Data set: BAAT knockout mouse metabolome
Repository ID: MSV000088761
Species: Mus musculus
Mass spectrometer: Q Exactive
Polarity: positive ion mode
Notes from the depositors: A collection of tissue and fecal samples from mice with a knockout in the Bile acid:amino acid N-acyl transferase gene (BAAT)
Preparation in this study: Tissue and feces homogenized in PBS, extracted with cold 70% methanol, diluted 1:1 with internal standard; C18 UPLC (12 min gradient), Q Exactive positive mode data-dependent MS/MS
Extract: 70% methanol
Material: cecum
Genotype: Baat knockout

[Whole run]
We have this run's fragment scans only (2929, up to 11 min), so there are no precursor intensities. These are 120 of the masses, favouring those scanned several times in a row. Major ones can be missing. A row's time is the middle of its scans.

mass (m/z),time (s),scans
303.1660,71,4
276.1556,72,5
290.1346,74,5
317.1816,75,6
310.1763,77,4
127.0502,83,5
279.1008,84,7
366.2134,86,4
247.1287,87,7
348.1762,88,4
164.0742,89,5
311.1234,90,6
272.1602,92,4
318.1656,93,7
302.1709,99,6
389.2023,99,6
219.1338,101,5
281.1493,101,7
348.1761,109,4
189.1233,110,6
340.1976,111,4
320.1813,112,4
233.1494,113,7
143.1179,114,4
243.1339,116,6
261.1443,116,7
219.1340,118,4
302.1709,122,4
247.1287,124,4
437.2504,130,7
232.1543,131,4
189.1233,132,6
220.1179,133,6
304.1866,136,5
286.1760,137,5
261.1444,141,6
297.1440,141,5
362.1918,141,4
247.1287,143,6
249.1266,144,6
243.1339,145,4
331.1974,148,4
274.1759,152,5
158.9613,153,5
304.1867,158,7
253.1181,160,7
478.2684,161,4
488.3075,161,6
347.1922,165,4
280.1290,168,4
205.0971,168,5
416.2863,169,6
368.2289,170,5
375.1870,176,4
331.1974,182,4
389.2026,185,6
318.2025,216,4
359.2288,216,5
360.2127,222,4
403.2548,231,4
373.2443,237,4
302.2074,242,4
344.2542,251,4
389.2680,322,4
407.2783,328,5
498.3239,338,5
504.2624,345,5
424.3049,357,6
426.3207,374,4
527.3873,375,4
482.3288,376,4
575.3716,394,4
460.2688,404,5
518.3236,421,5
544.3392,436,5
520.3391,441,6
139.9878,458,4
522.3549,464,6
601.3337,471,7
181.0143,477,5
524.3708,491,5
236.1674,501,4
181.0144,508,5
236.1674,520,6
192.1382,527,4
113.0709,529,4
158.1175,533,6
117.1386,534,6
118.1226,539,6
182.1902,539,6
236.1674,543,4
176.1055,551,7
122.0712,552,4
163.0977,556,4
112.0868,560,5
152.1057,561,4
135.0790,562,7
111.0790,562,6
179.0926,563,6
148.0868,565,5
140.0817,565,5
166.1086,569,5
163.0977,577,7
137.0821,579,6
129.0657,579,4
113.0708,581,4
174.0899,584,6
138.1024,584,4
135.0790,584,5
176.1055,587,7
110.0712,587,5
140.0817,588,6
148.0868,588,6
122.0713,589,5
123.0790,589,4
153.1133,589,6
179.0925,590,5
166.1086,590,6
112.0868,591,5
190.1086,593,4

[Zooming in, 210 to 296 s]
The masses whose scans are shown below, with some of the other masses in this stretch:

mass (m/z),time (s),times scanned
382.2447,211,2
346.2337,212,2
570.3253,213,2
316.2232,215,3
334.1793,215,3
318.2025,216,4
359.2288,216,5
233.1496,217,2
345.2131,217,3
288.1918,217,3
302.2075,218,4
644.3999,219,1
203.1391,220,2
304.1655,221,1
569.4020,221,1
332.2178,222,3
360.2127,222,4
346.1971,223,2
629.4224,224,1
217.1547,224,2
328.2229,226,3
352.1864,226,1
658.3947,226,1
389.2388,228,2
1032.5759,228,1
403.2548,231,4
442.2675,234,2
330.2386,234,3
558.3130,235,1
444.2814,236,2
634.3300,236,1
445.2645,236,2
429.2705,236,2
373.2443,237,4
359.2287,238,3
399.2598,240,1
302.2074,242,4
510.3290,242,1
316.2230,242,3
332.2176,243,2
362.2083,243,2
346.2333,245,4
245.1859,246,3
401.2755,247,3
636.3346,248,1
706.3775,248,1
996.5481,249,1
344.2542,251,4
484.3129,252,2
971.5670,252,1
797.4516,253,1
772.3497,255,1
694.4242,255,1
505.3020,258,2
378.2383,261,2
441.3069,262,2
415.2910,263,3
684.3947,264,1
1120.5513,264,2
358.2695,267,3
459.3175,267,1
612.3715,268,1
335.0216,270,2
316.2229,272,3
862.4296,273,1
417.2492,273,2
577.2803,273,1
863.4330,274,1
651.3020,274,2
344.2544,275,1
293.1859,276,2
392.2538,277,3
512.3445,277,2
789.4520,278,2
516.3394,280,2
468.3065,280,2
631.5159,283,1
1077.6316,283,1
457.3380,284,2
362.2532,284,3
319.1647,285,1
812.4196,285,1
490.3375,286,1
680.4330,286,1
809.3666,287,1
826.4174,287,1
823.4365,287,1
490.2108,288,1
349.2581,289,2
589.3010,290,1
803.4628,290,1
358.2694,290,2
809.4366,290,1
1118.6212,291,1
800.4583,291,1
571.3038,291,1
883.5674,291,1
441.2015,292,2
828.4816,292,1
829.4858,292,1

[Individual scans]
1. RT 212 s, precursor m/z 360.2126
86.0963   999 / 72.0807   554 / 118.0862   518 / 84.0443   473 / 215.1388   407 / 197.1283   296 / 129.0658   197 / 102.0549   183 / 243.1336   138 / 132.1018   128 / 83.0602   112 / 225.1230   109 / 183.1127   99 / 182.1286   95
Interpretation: Tentatively Glu-Ile-Val, CCC(C)C(NC(=O)C(N)CCC(=O)O)C(=O)NC(C(=O)O)C(C)C or a related isomer (C16H29N3O6, [M+H]+). Confidence 0.51.
Chance of each structure for C16H29N3O6 [M+H]+: Glu-Ile-Val, CCC(C)C(NC(=O)C(N)CCC(=O)O)C(=O)NC(C(=O)O)C(C)C (0.34); Glu-Leu-Val, CC(C)CC(NC(=O)C(N)CCC(=O)O)C(=O)NC(C(=O)O)C(C)C (0.09); something else (0.57)
Peaks: 243.1336 C11H19N2O4+; 225.1230 C11H17N2O3+; 215.1388 C10H19N2O3+; 197.1283 C10H17N2O2+; 183.1127 C9H15N2O2+; 182.1286 C9H16N3O+; 132.1018 C6H14NO2+; 129.0658 C5H9N2O2+; 118.0862 C5H12NO2+; 102.0549 C4H8NO2+; 86.0963 C5H12N+; 84.0443 C4H6NO+; 83.0602 C4H7N2+; 72.0807 C4H10N+

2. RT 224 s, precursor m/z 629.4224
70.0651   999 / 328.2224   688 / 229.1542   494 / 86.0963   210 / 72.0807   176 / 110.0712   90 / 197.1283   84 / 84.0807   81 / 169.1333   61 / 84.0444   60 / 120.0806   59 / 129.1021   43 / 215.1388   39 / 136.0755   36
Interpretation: Formula candidates: C30H57N6O8+ 0.71. If right, neutral C30H56N6O8, [M+H]+. If C30H57N6O8+: fragments: 328.2224 C16H30N3O4+, 229.1542 C11H21N2O3+, 197.1283 C10H17N2O2+, 169.1333 C9H17N2O+, 129.1021 C6H13N2O+, 120.0806 C8H10N+, 110.0712 C5H8N3+, 86.0963 C5H12N+, 84.0807 C5H10N+, 84.0444 C4H6NO+, 72.0807 C4H10N+, 70.0651 C4H8N+.

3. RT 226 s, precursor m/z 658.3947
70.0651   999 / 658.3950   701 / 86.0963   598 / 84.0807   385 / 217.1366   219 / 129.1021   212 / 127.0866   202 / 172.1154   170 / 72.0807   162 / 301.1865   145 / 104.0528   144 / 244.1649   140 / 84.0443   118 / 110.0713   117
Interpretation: Small ions: 129.1021 C6H13N2O+, 127.0866 C6H11N2O+, 110.0713 C5H8N3+, 86.0963 C5H12N+, 84.0807 C5H10N+, 84.0443 C4H6NO+, 72.0807 C4H10N+, 70.0651 C4H8N+. Often a marker: 86.0963 (leucine or isoleucine immonium), 84.0807 (lysine or pipecolate immonium), 70.0651 (proline immonium); isomers are possible.

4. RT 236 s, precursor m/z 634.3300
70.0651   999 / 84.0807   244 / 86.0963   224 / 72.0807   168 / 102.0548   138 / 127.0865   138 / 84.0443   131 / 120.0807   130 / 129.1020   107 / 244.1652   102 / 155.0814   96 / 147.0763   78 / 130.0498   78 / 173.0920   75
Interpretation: Small ions: 173.0920 C7H13N2O3+, 155.0814 C7H11N2O2+, 147.0763 C5H11N2O3+, 130.0498 C5H8NO3+, 129.1020 C6H13N2O+, 127.0865 C6H11N2O+, 120.0807 C8H10N+, 102.0548 C4H8NO2+, 86.0963 C5H12N+, 84.0807 C5H10N+, 84.0443 C4H6NO+, 72.0807 C4H10N+, 70.0651 C4H8N+. Often a marker: 86.0963 (leucine or isoleucine immonium), 84.0807 (lysine or pipecolate immonium), 70.0651 (proline immonium); isomers are possible. Formula candidates: C27H48N5O12+ 0.10.

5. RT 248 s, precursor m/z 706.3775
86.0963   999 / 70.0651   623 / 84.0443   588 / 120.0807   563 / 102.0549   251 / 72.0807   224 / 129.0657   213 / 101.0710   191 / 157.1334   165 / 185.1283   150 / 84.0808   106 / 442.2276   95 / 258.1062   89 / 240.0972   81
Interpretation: Small ions: 157.1334 C8H17N2O+, 129.0657 C5H9N2O2+, 120.0807 C8H10N+, 102.0549 C4H8NO2+, 101.0710 C4H9N2O+, 86.0963 C5H12N+, 84.0808 C5H10N+, 84.0443 C4H6NO+, 72.0807 C4H10N+, 70.0651 C4H8N+. Often a marker: 120.0807 (phenylalanine immonium), 86.0963 (leucine or isoleucine immonium), 84.0443 (glutamate or glutamine fragment); isomers are possible.

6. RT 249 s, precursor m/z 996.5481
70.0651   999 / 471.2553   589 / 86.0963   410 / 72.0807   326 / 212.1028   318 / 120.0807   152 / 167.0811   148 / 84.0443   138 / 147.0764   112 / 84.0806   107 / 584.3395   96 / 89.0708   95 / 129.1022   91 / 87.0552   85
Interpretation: Likely formula C24H35N5O6 ([2M+NH4]+, ion C48H74N11O12+). This ion alone may not settle the call. Confidence 0.70.
Peaks: 212.1028 C9H14N3O3+; 167.0811 C8H11N2O2+; 147.0764 C5H11N2O3+; 129.1022 C6H13N2O+; 120.0807 C8H10N+; 89.0708 C3H9N2O+; 87.0552 C3H7N2O+; 86.0963 C5H12N+; 84.0806 C5H10N+; 84.0443 C4H6NO+; 72.0807 C4H10N+; 70.0651 C4H8N+

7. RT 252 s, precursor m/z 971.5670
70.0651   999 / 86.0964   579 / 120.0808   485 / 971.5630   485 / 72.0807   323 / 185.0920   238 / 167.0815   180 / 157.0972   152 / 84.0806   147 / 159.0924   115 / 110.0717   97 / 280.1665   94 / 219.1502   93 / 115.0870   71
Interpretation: Best ion formula, uncertain: C46H75N12O11+. Confidence 0.64.
Peaks: 971.5630 precursor; 185.0920 C8H13N2O3+; 167.0815 C8H11N2O2+; 159.0924 C10H11N2+; 157.0972 C7H13N2O2+; 120.0808 C8H10N+; 115.0870 C5H11N2O+; 110.0717 C5H8N3+; 86.0964 C5H12N+; 84.0806 C5H10N+; 72.0807 C4H10N+; 70.0651 C4H8N+

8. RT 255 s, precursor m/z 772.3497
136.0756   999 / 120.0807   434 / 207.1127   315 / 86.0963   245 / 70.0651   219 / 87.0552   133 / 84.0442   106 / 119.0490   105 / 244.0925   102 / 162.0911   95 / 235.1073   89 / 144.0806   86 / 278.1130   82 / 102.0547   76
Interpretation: Small ions: 144.0806 C10H10N+, 136.0756 C8H10NO+, 120.0807 C8H10N+, 102.0547 C4H8NO2+, 87.0552 C3H7N2O+, 86.0963 C5H12N+, 84.0442 C4H6NO+, 70.0651 C4H8N+. Often a marker: 136.0756 (tyrosine immonium), 120.0807 (phenylalanine immonium), 86.0963 (leucine or isoleucine immonium); isomers are possible.

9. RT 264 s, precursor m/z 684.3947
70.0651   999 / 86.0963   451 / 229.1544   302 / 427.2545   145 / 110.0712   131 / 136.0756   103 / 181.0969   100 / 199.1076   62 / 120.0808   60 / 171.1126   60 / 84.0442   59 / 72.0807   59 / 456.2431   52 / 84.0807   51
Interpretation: Small ions: 171.1126 C8H15N2O2+, 136.0756 C8H10NO+, 120.0808 C8H10N+, 110.0712 C5H8N3+, 86.0963 C5H12N+, 84.0807 C5H10N+, 84.0442 C4H6NO+, 72.0807 C4H10N+, 70.0651 C4H8N+. Often a marker: 86.0963 (leucine or isoleucine immonium), 70.0651 (proline immonium); isomers are possible.

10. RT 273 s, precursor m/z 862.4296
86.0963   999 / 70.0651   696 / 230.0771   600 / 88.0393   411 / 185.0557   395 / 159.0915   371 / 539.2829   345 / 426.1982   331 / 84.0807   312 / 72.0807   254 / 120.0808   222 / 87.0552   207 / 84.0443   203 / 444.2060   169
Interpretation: Small ions: 159.0915 C10H11N2+, 120.0808 C8H10N+, 88.0393 C3H6NO2+, 87.0552 C3H7N2O+, 86.0963 C5H12N+, 84.0807 C5H10N+, 84.0443 C4H6NO+, 72.0807 C4H10N+, 70.0651 C4H8N+. Often a marker: 159.0915 (tryptophan immonium), 120.0808 (phenylalanine immonium), 86.0963 (leucine or isoleucine immonium); isomers are possible.

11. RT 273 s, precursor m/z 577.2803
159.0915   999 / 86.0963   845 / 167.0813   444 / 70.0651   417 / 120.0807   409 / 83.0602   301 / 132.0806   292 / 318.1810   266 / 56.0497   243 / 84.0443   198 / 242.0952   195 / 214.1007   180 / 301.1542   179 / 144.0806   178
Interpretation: Small ions: 167.0813 C8H11N2O2+, 159.0915 C10H11N2+, 144.0806 C10H10N+, 132.0806 C9H10N+, 120.0807 C8H10N+, 86.0963 C5H12N+, 84.0443 C4H6NO+, 83.0602 C4H7N2+, 70.0651 C4H8N+, 56.0497 C3H6N+. Often a marker: 159.0915 (tryptophan immonium), 120.0807 (phenylalanine immonium), 86.0963 (leucine or isoleucine immonium); isomers are possible. Formula candidates: C35H37N4O4+ 0.11.

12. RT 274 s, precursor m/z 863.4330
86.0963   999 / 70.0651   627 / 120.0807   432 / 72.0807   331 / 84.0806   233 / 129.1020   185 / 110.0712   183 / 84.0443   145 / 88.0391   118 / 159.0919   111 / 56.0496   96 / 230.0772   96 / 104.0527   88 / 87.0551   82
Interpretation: Best ion formula, uncertain: C48H59N6O9+. Confidence 0.55.
Peaks: 230.0772 C8H12N3O5+; 159.0919 C10H11N2+; 129.1020 C6H13N2O+; 120.0807 C8H10N+; 110.0712 C5H8N3+; 88.0391 C3H6NO2+; 87.0551 C3H7N2O+; 86.0963 C5H12N+; 84.0806 C5H10N+; 84.0443 C4H6NO+; 72.0807 C4H10N+; 70.0651 C4H8N+; 56.0496 C3H6N+

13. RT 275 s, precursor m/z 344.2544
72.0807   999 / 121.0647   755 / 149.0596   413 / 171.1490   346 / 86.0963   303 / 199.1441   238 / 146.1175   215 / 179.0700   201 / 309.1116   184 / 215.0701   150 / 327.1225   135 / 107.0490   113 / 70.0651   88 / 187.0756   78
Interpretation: Likely formula C17H33N3O4 ([M+H]+, ion C17H34N3O4+). This scan alone may not settle the call. Confidence 0.84.
Peaks: 199.1441 C10H19N2O2+; 187.0756 C12H11O2+; 179.0700 C10H11O3+; 171.1490 C9H19N2O+; 149.0596 C9H9O2+; 146.1175 C7H16NO2+; 121.0647 C8H9O+; 107.0490 C7H7O+; 86.0963 C5H12N+; 72.0807 C4H10N+; 70.0651 C4H8N+

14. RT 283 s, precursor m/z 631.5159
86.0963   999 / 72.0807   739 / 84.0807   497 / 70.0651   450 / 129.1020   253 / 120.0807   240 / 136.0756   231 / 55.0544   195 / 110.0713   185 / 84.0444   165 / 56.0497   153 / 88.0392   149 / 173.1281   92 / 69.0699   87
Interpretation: Small ions: 173.1281 C8H17N2O2+, 136.0756 C8H10NO+, 129.1020 C6H13N2O+, 120.0807 C8H10N+, 110.0713 C5H8N3+, 88.0392 C3H6NO2+, 86.0963 C5H12N+, 84.0807 C5H10N+, 84.0444 C4H6NO+, 72.0807 C4H10N+, 70.0651 C4H8N+, 69.0699 C5H9+, 56.0497 C3H6N+, 55.0544 C4H7+. Often a marker: 136.0756 (tyrosine immonium), 120.0807 (phenylalanine immonium), 110.0713 (histidine immonium); isomers are possible. Formula candidates: C37H67N4O4+ 0.10.

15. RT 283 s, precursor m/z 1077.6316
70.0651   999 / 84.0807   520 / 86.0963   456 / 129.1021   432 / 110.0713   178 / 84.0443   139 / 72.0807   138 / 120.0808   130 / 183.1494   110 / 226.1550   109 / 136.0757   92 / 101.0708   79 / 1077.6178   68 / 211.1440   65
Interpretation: Best ion formula, uncertain: C50H85N12O14+. This ion alone may not settle the call. Confidence 0.60.
Peaks: 1077.6178 precursor; 226.1550 C11H20N3O2+; 211.1440 C11H19N2O2+; 183.1494 C10H19N2O+; 136.0757 C8H10NO+; 129.1021 C6H13N2O+; 120.0808 C8H10N+; 110.0713 C5H8N3+; 101.0708 C4H9N2O+; 86.0963 C5H12N+; 84.0807 C5H10N+; 84.0443 C4H6NO+; 72.0807 C4H10N+; 70.0651 C4H8N+

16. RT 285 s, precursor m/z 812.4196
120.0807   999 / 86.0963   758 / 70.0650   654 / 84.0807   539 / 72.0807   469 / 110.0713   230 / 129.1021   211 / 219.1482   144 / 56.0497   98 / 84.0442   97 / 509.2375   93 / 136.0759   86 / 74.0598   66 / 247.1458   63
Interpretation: Small ions: 136.0759 C8H10NO+, 129.1021 C6H13N2O+, 120.0807 C8H10N+, 110.0713 C5H8N3+, 86.0963 C5H12N+, 84.0807 C5H10N+, 84.0442 C4H6NO+, 74.0598 C3H8NO+, 72.0807 C4H10N+, 70.0650 C4H8N+, 56.0497 C3H6N+. Often a marker: 120.0807 (phenylalanine immonium), 110.0713 (histidine immonium), 86.0963 (leucine or isoleucine immonium); isomers are possible.

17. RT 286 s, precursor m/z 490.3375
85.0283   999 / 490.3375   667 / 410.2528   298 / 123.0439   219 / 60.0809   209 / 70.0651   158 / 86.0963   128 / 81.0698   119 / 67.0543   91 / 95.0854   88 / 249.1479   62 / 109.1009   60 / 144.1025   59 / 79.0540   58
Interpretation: A weak lead: CAR 18:1;O4, C25H47NO8, [M+H]+. Confidence 0.57.
Peaks: 490.3375 precursor; 410.2528 C22H36NO6+; 249.1479 C15H21O3+; 144.1025 C7H14NO2+; 123.0439 C7H7O2+; 109.1009 C8H13+; 95.0854 C7H11+; 86.0963 C5H12N+; 85.0283 C4H5O2+; 81.0698 C6H9+; 79.0540 C6H7+; 70.0651 C4H8N+; 67.0543 C5H7+; 60.0809 C3H10N+

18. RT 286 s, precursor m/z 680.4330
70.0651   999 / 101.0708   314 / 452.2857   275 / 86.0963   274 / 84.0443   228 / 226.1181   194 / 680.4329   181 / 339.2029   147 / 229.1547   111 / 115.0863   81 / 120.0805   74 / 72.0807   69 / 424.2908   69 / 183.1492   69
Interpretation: Small ions: 120.0805 C8H10N+, 115.0863 C5H11N2O+, 101.0708 C4H9N2O+, 86.0963 C5H12N+, 84.0443 C4H6NO+, 72.0807 C4H10N+, 70.0651 C4H8N+. Often a marker: 86.0963 (leucine or isoleucine immonium), 84.0443 (glutamate or glutamine fragment), 70.0651 (proline immonium); isomers are possible.

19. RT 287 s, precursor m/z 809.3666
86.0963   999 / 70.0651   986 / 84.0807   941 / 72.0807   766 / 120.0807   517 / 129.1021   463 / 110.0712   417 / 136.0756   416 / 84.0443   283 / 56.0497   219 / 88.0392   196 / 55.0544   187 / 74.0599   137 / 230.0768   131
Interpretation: Best ion formula, uncertain: C38H54N6NaO12+. This ion alone may not settle the call. Confidence 0.54.
Peaks: 230.0768 C8H12N3O5+; 136.0756 C8H10NO+; 129.1021 C6H13N2O+; 120.0807 C8H10N+; 110.0712 C5H8N3+; 88.0392 C3H6NO2+; 86.0963 C5H12N+; 84.0807 C5H10N+; 84.0443 C4H6NO+; 74.0599 C3H8NO+; 72.0807 C4H10N+; 70.0651 C4H8N+; 56.0497 C3H6N+; 55.0544 C4H7+

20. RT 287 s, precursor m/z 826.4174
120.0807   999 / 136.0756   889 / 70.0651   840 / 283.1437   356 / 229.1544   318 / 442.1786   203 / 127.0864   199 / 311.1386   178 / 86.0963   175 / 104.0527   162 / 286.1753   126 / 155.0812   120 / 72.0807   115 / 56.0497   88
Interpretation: Small ions: 155.0812 C7H11N2O2+, 136.0756 C8H10NO+, 127.0864 C6H11N2O+, 120.0807 C8H10N+, 86.0963 C5H12N+, 72.0807 C4H10N+, 70.0651 C4H8N+, 56.0497 C3H6N+. Often a marker: 136.0756 (tyrosine immonium), 120.0807 (phenylalanine immonium), 86.0963 (leucine or isoleucine immonium); isomers are possible.

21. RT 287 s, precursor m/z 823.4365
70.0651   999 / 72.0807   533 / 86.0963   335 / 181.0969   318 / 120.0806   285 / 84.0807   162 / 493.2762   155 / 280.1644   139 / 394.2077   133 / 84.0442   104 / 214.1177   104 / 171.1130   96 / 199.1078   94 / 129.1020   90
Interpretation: Likely formula C41H58N8O10 ([M+H]+, ion C41H59N8O10+). Confidence 0.83.
Peaks: 214.1177 C9H16N3O3+; 199.1078 C9H15N2O3+; 181.0969 C9H13N2O2+; 171.1130 C8H15N2O2+; 129.1020 C6H13N2O+; 120.0806 C8H10N+; 86.0963 C5H12N+; 84.0807 C5H10N+; 84.0442 C4H6NO+; 72.0807 C4H10N+; 70.0651 C4H8N+

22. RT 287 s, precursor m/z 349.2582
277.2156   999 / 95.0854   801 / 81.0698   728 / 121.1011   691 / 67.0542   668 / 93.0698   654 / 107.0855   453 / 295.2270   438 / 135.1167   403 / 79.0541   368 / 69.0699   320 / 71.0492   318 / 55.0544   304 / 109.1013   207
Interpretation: Likely formula C18H36O6 ([M+H]+, ion C18H37O6+). Confidence 0.99.
Chance of each structure for C18H36O6 [M+H]+: 9,10,12,13-Tetrahydroxyoctadecanoic acid, CCCCCC(O)C(O)CC(O)C(O)CCCCCCCC(=O)O (0.19); O=C(O)CCCCCCCC(O)CCC(O)C(O)CCCCCO (in silico) (0.05); something else (0.76)
Peaks: 295.2270 C18H31O3+; 277.2156 C18H29O2+; 135.1167 C10H15+; 121.1011 C9H13+; 109.1013 C8H13+; 107.0855 C8H11+; 95.0854 C7H11+; 93.0698 C7H9+; 81.0698 C6H9+; 79.0541 C6H7+; 71.0492 C4H7O+; 69.0699 C5H9+; 67.0542 C5H7+; 55.0544 C4H7+

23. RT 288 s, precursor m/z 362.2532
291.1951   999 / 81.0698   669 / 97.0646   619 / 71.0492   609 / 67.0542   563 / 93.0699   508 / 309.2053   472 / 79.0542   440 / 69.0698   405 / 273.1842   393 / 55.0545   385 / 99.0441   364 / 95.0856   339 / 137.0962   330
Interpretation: Composition C18H36NO6+; not identified further. Confidence 1.00.
Peaks: 309.2053 C18H29O4+; 291.1951 C18H27O3+; 273.1842 C18H25O2+; 137.0962 C9H13O+; 99.0441 C5H7O2+; 97.0646 C6H9O+; 95.0856 C7H11+; 93.0699 C7H9+; 81.0698 C6H9+; 79.0542 C6H7+; 71.0492 C4H7O+; 69.0698 C5H9+; 67.0542 C5H7+; 55.0545 C4H7+

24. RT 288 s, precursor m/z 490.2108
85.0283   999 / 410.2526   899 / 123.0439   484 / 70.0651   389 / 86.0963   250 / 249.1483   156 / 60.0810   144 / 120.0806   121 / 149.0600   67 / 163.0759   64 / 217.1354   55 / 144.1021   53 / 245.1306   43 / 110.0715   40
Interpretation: Likely formula C22H35NO9S ([M+H]+, ion C22H36NO9S+). Confidence 0.84.
Chance of each structure for C22H35NO9S [M+H]+: C[N+](C)(C)CC(CC(=O)[O-])OC(=O)CCCCCCCCc1ccc(O)c(OS(=O)(=O)O)c1 (in silico) (0.08); C[N+](C)(C)CC(CC(=O)[O-])OC(=O)CCCCCCCCc1cc(O)cc(OS(=O)(=O)O)c1 (in silico) (0.06); C[N+](C)(C)CC(CC(=O)[O-])OC(=O)CCCCCCCCc1ccc(OS(=O)(=O)O)c(O)c1 (in silico) (0.03); something else (0.83)
Peaks: 410.2526 C22H36NO6+; 249.1483 C15H21O3+; 163.0759 C10H11O2+; 149.0600 C9H9O2+; 144.1021 C7H14NO2+; 123.0439 C7H7O2+; 120.0806 C8H10N+; 86.0963 C5H12N+; 85.0283 C4H5O2+; 70.0651 C4H8N+; 60.0810 C3H10N+

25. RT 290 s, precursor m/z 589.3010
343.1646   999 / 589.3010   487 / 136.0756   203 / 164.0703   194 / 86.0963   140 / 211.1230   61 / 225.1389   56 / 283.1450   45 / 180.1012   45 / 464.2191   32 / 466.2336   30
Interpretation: [M+H]+ of C33H40N4O6; best candidate, uncertain: C=CC1=C(C)C(CC2=NC(=Cc3[nH]c(CC4NC(=O)C(C)=C4CC)c(C)c3CCC(=O)O)C(CCC(=O)O)=C2C)NC1=O. Confidence 0.63.
Chance of each structure for C33H40N4O6 [M+H]+: C=CC1=C(C)C(CC2=NC(=Cc3[nH]c(CC4NC(=O)C(C)=C4CC)c(C)c3CCC(=O)O)C(CCC(=O)O)=C2C)NC1=O (0.63); something else (0.37)
Peaks: 589.3010 precursor; 343.1646 C19H23N2O4+; 225.1389 C15H17N2+; 211.1230 C14H15N2+; 180.1012 C10H14NO2+; 164.0703 C9H10NO2+; 136.0756 C8H10NO+; 86.0963 C5H12N+

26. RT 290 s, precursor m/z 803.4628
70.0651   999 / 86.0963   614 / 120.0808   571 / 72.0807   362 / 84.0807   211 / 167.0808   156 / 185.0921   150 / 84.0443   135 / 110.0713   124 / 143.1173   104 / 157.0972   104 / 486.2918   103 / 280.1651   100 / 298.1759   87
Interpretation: Small ions: 157.0972 C7H13N2O2+, 120.0808 C8H10N+, 110.0713 C5H8N3+, 86.0963 C5H12N+, 84.0807 C5H10N+, 84.0443 C4H6NO+, 72.0807 C4H10N+, 70.0651 C4H8N+. Often a marker: 120.0808 (phenylalanine immonium), 86.0963 (leucine or isoleucine immonium), 84.0807 (lysine or pipecolate immonium); isomers are possible.

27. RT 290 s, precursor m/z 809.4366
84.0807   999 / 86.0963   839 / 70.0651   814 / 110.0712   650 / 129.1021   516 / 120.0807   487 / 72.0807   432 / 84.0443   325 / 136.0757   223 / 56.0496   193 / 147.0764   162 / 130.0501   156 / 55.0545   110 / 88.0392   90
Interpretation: Small ions: 147.0764 C5H11N2O3+, 136.0757 C8H10NO+, 130.0501 C5H8NO3+, 129.1021 C6H13N2O+, 120.0807 C8H10N+, 110.0712 C5H8N3+, 88.0392 C3H6NO2+, 86.0963 C5H12N+, 84.0807 C5H10N+, 84.0443 C4H6NO+, 72.0807 C4H10N+, 70.0651 C4H8N+, 56.0496 C3H6N+, 55.0545 C4H7+. Often a marker: 136.0757 (tyrosine immonium), 120.0807 (phenylalanine immonium), 110.0712 (histidine immonium); isomers are possible.

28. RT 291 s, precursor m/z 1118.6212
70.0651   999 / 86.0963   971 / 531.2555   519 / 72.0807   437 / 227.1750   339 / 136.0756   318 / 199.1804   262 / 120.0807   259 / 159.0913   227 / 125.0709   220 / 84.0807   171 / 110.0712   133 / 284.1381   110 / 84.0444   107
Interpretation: Likely formula C56H83N11O13 ([M+H]+, ion C56H84N11O13+). Confidence 0.71. Class: Polypeptides.
Chance of each structure for C56H83N11O13 [M+H]+: CC(C)CC(N)C(=O)NC(CC(C)C)C(=O)NC(C(=O)NC(C(=O)NC(Cc1ccc(O)cc1)C(=O)N1CCCC1C(=O)NC(Cc1c[nH]c2ccccc12)C(=O)NC(C(=O)NC(CCC(N)=O)C(=O)O)C(C)O)C(C)C)C(C)C (in silico) (0.16); something else (0.84)
Peaks: 227.1750 C12H23N2O2+; 199.1804 C11H23N2O+; 159.0913 C10H11N2+; 136.0756 C8H10NO+; 125.0709 C6H9N2O+; 120.0807 C8H10N+; 110.0712 C5H8N3+; 86.0963 C5H12N+; 84.0807 C5H10N+; 84.0444 C4H6NO+; 72.0807 C4H10N+; 70.0651 C4H8N+

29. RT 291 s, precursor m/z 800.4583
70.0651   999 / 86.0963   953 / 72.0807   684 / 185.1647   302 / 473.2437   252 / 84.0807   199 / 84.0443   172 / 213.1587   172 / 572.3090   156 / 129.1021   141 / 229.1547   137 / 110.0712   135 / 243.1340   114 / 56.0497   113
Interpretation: Small ions: 129.1021 C6H13N2O+, 110.0712 C5H8N3+, 86.0963 C5H12N+, 84.0807 C5H10N+, 84.0443 C4H6NO+, 72.0807 C4H10N+, 70.0651 C4H8N+, 56.0497 C3H6N+. Often a marker: 86.0963 (leucine or isoleucine immonium), 84.0807 (lysine or pipecolate immonium), 84.0443 (glutamate or glutamine fragment); isomers are possible.

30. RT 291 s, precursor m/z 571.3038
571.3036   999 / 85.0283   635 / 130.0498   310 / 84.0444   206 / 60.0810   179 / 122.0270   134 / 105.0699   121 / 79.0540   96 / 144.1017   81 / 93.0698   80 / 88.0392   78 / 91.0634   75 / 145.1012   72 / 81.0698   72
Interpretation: Best ion formula, uncertain: C26H48N2NaO8S+. This ion alone may not settle the call. Confidence 0.82.
Peaks: 571.3036 precursor; 145.1012 C11H13+; 144.1017 C7H14NO2+; 130.0498 C5H8NO3+; 122.0270 C3H8NO2S+; 105.0699 C8H9+; 93.0698 C7H9+; 88.0392 C3H6NO2+; 85.0283 C4H5O2+; 84.0444 C4H6NO+; 81.0698 C6H9+; 79.0540 C6H7+; 60.0810 C3H10N+

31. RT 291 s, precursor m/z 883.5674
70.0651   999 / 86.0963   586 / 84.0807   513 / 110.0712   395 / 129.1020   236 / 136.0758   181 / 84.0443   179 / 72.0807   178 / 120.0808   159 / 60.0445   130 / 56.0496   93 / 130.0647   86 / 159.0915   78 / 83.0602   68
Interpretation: Small ions: 159.0915 C10H11N2+, 136.0758 C8H10NO+, 130.0647 C9H8N+, 129.1020 C6H13N2O+, 120.0808 C8H10N+, 110.0712 C5H8N3+, 86.0963 C5H12N+, 84.0807 C5H10N+, 84.0443 C4H6NO+, 83.0602 C4H7N2+, 72.0807 C4H10N+, 70.0651 C4H8N+, 60.0445 C2H6NO+, 56.0496 C3H6N+. Often a marker: 136.0758 (tyrosine immonium), 120.0808 (phenylalanine immonium), 110.0712 (histidine immonium); isomers are possible.

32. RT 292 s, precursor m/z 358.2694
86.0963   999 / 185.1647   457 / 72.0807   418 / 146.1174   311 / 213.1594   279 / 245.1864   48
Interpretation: Likely formula C18H35N3O4 ([M+H]+, ion C18H36N3O4+). Confidence 0.99.
Peaks: 245.1864 C12H25N2O3+; 213.1594 C11H21N2O2+; 185.1647 C10H21N2O+; 146.1174 C7H16NO2+; 86.0963 C5H12N+; 72.0807 C4H10N+

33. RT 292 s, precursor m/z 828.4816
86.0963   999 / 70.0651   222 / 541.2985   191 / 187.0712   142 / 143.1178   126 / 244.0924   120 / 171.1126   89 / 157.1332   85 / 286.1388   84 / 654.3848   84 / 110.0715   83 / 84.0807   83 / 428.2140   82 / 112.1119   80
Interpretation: Likely formula C37H65N9O12 ([M+H]+, ion C37H66N9O12+). Confidence 0.85.
Peaks: 286.1388 C12H20N3O5+; 244.0924 C9H14N3O5+; 187.0712 C7H11N2O4+; 171.1126 C8H15N2O2+; 157.1332 C8H17N2O+; 143.1178 C7H15N2O+; 112.1119 C7H14N+; 110.0715 C5H8N3+; 86.0963 C5H12N+; 84.0807 C5H10N+; 70.0651 C4H8N+

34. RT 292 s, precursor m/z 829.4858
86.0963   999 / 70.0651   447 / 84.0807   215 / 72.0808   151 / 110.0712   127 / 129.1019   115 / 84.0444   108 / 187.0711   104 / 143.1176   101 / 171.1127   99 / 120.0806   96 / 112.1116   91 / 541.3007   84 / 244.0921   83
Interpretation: Likely formula C37H65N9O12 ([M+H]+, ion C37H66N9O12+). What was isolated is the M+1 isotope of that ion. Confidence 0.79.

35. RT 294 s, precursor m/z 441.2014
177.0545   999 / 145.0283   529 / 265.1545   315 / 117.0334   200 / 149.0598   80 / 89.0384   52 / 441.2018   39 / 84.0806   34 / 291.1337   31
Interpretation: [M+H]+ of C24H28N2O6. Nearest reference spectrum Diferuloyl putrescine, C(=CC(=O)NCCCCNC(=O)C=Cc1ccc(O)c(OC)c1)c1ccc(O)c(OC)c1; the fit is partial, so an isomer is as likely.
Peaks: 441.2018 precursor; 291.1337 C15H19N2O4+; 265.1545 C14H21N2O3+; 177.0545 C10H9O3+; 149.0598 C9H9O2+; 145.0283 C9H5O2+; 117.0334 C8H5O+

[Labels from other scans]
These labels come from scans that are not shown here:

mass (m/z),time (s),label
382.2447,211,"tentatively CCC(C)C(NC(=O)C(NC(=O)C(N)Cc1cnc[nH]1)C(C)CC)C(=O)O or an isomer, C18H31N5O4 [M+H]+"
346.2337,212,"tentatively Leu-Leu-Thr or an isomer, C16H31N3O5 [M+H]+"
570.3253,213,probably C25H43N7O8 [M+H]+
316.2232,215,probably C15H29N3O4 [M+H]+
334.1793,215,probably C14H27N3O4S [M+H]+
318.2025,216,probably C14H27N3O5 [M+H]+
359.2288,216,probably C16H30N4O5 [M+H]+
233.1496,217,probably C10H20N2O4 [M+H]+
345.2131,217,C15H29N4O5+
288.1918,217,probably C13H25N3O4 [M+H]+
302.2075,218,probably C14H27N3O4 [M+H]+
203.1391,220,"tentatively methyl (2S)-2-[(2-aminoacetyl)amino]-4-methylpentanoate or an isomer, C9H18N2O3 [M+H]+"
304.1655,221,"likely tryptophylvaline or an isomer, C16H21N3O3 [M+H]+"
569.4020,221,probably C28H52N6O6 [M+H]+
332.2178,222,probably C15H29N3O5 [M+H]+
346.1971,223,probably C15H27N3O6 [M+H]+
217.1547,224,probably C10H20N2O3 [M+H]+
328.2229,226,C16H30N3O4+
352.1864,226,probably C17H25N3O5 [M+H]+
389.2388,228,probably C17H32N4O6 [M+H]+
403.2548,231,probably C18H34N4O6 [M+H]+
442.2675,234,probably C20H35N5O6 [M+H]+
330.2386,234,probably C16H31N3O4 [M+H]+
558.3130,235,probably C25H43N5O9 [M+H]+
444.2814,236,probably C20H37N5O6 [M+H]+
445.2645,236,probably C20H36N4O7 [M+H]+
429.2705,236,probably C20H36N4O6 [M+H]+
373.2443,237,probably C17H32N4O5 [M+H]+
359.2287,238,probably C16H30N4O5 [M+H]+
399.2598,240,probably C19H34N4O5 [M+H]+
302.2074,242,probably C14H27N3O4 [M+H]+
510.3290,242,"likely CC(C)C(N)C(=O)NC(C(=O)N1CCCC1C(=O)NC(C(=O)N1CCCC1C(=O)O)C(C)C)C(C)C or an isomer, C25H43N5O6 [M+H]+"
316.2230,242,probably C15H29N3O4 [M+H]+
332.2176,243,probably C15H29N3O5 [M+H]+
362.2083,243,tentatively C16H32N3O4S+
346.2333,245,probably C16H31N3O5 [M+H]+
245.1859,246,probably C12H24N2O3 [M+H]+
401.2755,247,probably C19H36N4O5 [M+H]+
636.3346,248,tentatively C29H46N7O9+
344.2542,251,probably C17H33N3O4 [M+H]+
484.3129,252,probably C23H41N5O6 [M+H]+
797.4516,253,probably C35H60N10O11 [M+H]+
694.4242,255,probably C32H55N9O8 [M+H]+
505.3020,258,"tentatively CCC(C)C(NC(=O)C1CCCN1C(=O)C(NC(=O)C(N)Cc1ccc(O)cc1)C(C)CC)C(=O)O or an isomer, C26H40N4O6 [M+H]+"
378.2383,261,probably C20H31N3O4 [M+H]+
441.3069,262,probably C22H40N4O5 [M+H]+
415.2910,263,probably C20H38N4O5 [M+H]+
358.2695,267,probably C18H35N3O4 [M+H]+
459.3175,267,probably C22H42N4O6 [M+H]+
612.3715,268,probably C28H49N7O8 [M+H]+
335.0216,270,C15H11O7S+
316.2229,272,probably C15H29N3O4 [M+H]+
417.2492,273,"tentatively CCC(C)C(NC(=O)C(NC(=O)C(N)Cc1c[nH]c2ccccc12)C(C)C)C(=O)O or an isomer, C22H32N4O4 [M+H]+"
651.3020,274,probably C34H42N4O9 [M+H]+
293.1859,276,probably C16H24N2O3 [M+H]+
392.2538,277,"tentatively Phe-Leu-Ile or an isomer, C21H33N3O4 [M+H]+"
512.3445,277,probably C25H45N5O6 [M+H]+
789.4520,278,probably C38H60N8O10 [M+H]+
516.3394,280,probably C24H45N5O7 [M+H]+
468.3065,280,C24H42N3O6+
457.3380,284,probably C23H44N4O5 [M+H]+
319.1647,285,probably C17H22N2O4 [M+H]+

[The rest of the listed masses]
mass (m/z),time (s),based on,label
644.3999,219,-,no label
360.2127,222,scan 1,"tentatively Glu-Ile-Val or an isomer, C16H29N3O6 [M+H]+"
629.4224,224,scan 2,no label
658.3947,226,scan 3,no label
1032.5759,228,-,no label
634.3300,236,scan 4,no label
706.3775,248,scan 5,no label
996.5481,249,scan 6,probably C24H35N5O6 [2M+NH4]+
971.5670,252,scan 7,tentatively C46H75N12O11+
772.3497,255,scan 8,no label
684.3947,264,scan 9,no label
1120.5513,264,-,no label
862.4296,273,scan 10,no label
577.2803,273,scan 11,no label
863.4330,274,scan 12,tentatively C48H59N6O9+
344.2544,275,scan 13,probably C17H33N3O4 [M+H]+
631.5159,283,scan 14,no label
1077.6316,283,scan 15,tentatively C50H85N12O14+
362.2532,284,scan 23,C18H36NO6+
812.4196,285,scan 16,no label
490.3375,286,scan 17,"tentatively CAR 18:1;O4, C25H47NO8 [M+H]+"
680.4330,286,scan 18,no label
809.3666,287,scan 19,tentatively C38H54N6NaO12+
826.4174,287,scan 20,no label
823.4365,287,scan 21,probably C41H58N8O10 [M+H]+
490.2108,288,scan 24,probably C22H35NO9S [M+H]+
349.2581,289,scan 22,probably C18H36O6 [M+H]+
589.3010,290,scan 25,"tentatively C=CC1=C(C)C(CC2=NC(=Cc3[nH]c(CC4NC(=O)C(C)=C4CC)c(C)c3CCC(=O)O)C(CCC(=O)O)=C2C)NC1=O, C33H40N4O6 [M+H]+"
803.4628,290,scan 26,no label
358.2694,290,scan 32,probably C18H35N3O4 [M+H]+
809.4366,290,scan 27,no label
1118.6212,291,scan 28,probably C56H83N11O13 [M+H]+
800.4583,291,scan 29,no label
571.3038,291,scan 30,tentatively C26H48N2NaO8S+
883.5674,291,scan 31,no label
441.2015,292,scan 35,"tentatively Diferuloyl putrescine or an isomer, C24H28N2O6 [M+H]+"
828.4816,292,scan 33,probably C37H65N9O12 [M+H]+
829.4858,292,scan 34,perhaps an isotope peak of C37H66N9O12+